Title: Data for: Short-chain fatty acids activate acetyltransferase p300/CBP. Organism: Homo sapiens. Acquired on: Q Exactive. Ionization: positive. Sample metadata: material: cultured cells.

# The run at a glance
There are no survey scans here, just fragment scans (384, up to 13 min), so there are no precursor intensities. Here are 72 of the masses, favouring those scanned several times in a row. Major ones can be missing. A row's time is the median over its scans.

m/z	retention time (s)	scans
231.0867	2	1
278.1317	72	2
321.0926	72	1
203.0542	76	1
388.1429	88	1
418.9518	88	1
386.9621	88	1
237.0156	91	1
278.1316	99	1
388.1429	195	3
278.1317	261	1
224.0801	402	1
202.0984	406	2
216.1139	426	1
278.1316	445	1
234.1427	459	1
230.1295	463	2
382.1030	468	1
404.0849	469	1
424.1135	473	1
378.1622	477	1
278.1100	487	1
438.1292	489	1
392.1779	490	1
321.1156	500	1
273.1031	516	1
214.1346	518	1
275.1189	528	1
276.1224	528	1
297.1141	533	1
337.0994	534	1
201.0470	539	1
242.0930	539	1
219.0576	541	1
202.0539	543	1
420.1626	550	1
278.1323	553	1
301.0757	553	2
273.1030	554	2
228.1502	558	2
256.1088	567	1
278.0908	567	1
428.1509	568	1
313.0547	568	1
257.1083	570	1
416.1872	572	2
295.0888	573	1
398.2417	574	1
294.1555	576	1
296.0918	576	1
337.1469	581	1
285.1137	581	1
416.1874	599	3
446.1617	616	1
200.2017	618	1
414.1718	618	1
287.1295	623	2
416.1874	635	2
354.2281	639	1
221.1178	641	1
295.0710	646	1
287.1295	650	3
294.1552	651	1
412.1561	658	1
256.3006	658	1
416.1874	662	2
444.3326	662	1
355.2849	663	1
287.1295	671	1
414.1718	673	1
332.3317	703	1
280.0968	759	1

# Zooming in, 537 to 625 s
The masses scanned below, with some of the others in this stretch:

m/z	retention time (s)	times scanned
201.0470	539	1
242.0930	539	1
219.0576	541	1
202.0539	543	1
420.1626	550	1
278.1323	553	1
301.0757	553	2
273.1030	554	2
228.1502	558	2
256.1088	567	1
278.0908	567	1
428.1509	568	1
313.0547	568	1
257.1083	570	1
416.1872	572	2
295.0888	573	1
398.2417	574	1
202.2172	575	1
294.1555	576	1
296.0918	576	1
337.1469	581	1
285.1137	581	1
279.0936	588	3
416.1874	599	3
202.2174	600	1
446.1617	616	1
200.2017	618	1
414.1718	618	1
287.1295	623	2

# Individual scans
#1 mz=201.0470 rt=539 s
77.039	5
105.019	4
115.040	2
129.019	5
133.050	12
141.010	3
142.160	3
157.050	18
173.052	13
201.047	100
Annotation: Ion formula probably C12H10OP+. A better scan would help confirm this.

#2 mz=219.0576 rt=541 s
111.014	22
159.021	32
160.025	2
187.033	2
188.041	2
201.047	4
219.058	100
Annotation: Ion formula probably C12H12O2P+.

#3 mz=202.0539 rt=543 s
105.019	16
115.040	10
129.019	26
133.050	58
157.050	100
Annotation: Fragments with one fitting formula: 115.040 C5H7O3+. No confident formula. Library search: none.

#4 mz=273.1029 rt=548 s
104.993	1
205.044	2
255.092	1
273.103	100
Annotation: Ion formula C18H13N2O+; adduct and structure open. A better scan would help confirm this.

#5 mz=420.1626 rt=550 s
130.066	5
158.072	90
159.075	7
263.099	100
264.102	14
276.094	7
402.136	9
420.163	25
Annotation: Fragments with one fitting formula: 158.072 C9H8N3+. Formula candidates: C20H27ClN5OS+ 0.09. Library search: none.

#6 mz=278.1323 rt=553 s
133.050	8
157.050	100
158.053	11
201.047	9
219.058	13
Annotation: [M+H]+ of C12H20O7, probably Triethyl citrate, CCOC(=O)CC(O)(CC(=O)OCC)C(=O)OCC. Confidence 0.85. Likely class: Carboxylic acids and derivatives. What was isolated is the M+1 isotope of that ion.

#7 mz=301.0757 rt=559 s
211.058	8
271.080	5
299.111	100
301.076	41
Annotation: Ion formula probably C18H15NaOP+. Another ion of the same compound would help confirm this. Much of the strong signal is not assigned to this ion.

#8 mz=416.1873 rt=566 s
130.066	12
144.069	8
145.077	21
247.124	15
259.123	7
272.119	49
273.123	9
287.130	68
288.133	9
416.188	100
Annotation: Fragments with one fitting formula: 145.077 C9H9N2+, 130.066 C9H8N+. No confident formula. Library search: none.

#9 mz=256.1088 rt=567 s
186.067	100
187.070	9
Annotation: Ion formula probably C14H14N3O2+. Confidence 0.70.
Peak assignments: 186.067 C10H8N3O+ (loss of C4H6O)

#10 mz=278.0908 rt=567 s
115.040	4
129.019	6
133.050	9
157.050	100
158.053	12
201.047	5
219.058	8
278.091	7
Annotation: No confident formula. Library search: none.

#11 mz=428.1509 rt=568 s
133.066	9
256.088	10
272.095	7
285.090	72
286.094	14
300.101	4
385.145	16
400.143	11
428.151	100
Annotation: Precursor loses HNCO to 385.145. Formula candidates: C24H24ClN3NaO+ 0.09. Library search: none.

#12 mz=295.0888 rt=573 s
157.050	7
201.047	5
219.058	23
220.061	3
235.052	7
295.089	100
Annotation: [M+H]+ of C18H15O2P, probably O=P(Oc1ccccc1)(c1ccccc1)c1ccccc1. Confidence 0.74. Likely class: Benzene and substituted derivatives.
Peak assignments: 219.058 C12H12O2P+ (loss of C6H4) | 295.089 C18H16O2P+ (precursor)
Structure candidates for C18H15O2P [M+H]+, most likely first: O=P(Oc1ccccc1)(c1ccccc1)c1ccccc1 (0.74) | something else (0.26)

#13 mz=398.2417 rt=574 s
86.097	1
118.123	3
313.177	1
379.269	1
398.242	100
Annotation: Tentatively CC(C)(C)C(=O)Nc1cc(NC(=O)C(C)(C)C)cc(NC(=O)C(C)(C)C)c1 (C21H33N3O3, [M+Na]+). Another ion of the same compound would help confirm this. Confidence 0.62.
Peak assignments: 86.097 C5H12N+ | 118.123 C6H16NO+ | 313.177 C16H24N3NaO2+• | 398.242 C21H33N3NaO3+ (precursor)

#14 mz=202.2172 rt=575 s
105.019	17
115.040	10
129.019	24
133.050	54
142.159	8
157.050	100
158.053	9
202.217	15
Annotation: Ion formula probably C12H28NO+. This spectrum alone may not be enough to confirm it. Much of the strong signal is not assigned to this ion.

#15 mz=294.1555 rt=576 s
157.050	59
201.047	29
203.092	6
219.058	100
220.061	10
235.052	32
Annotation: Ion formula C12H24NO7+; adduct and structure open. Much of the strong signal is not assigned to this ion.

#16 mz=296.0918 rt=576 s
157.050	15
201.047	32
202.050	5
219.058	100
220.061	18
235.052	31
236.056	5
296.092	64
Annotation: Tentatively O=P(Oc1ccccc1)(c1ccccc1)c1ccccc1 (C18H15O2P, [M+H]+). What was isolated is the M+1 isotope of that ion. Confidence 0.51.

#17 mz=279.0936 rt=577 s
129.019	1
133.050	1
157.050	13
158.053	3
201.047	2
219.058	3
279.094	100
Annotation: Ion formula probably C18H16OP+.

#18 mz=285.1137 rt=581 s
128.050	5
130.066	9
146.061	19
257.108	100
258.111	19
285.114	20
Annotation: Ion formula probably C18H13N4+.

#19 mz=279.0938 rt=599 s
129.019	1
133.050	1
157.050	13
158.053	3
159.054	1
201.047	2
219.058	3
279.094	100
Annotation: Ion formula probably C18H16OP+.

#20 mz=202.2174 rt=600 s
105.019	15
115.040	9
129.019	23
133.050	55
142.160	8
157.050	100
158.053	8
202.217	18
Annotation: Ion formula probably C12H28NO+. This spectrum alone may not be enough to confirm it. Much of the strong signal is not assigned to this ion.

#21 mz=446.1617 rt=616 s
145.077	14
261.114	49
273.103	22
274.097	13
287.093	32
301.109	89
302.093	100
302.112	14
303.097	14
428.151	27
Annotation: Precursor loses H2O to 428.151. Fragments with one fitting formula: 145.077 C9H9N2+. No confident formula. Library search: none.

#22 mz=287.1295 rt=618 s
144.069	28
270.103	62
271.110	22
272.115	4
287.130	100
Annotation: Ion formula probably C18H15N4+. Confidence 0.67.
Peak assignments: 144.069 C9H8N2+• | 270.103 C18H12N3+ (loss of NH3) | 287.130 C18H15N4+ (precursor)
Structure candidates for C18H14N4 [M+H]+, most likely first: Nc1ccc(-c2ccc(N)c3cccnc23)c2ncccc12 (in silico) (0.11) | something else (0.89)

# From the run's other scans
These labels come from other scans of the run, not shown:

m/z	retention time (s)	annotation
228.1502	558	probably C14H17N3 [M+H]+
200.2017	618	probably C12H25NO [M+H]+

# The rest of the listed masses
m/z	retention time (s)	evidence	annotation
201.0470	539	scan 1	tentatively C12H10OP+
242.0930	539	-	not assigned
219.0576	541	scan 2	tentatively C12H12O2P+
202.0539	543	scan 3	not assigned
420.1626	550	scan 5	not assigned
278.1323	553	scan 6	perhaps an isotope peak of C12H21O7+
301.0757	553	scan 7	tentatively C18H15NaOP+ (the spectrum may be mixed)
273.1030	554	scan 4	probably C18H13N2O+
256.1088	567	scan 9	tentatively C14H14N3O2+
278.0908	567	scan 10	not assigned
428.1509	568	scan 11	not assigned
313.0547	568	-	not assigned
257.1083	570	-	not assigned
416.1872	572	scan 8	not assigned
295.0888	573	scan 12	likely O=P(Oc1ccccc1)(c1ccccc1)c1ccccc1, C18H15O2P [M+H]+, usually a lab contaminant
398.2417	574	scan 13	tentatively CC(C)(C)C(=O)Nc1cc(NC(=O)C(C)(C)C)cc(NC(=O)C(C)(C)C)c1, C21H33N3O3 [M+Na]+, usually a lab contaminant
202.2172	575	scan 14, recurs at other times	tentatively C12H28NO+ (the spectrum may be mixed) (perhaps background, or a peak's tail)
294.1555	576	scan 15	probably C12H24NO7+ (the spectrum may be mixed)
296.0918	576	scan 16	perhaps an isotope peak of C18H16O2P+
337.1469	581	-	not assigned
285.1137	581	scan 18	tentatively C18H13N4+
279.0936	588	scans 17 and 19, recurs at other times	tentatively C18H16OP+ (perhaps background, or a peak's tail)
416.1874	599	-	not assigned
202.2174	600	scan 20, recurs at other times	tentatively C12H28NO+ (the spectrum may be mixed) (perhaps background, or a peak's tail)
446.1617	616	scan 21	not assigned
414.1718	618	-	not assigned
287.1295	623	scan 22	tentatively C18H15N4+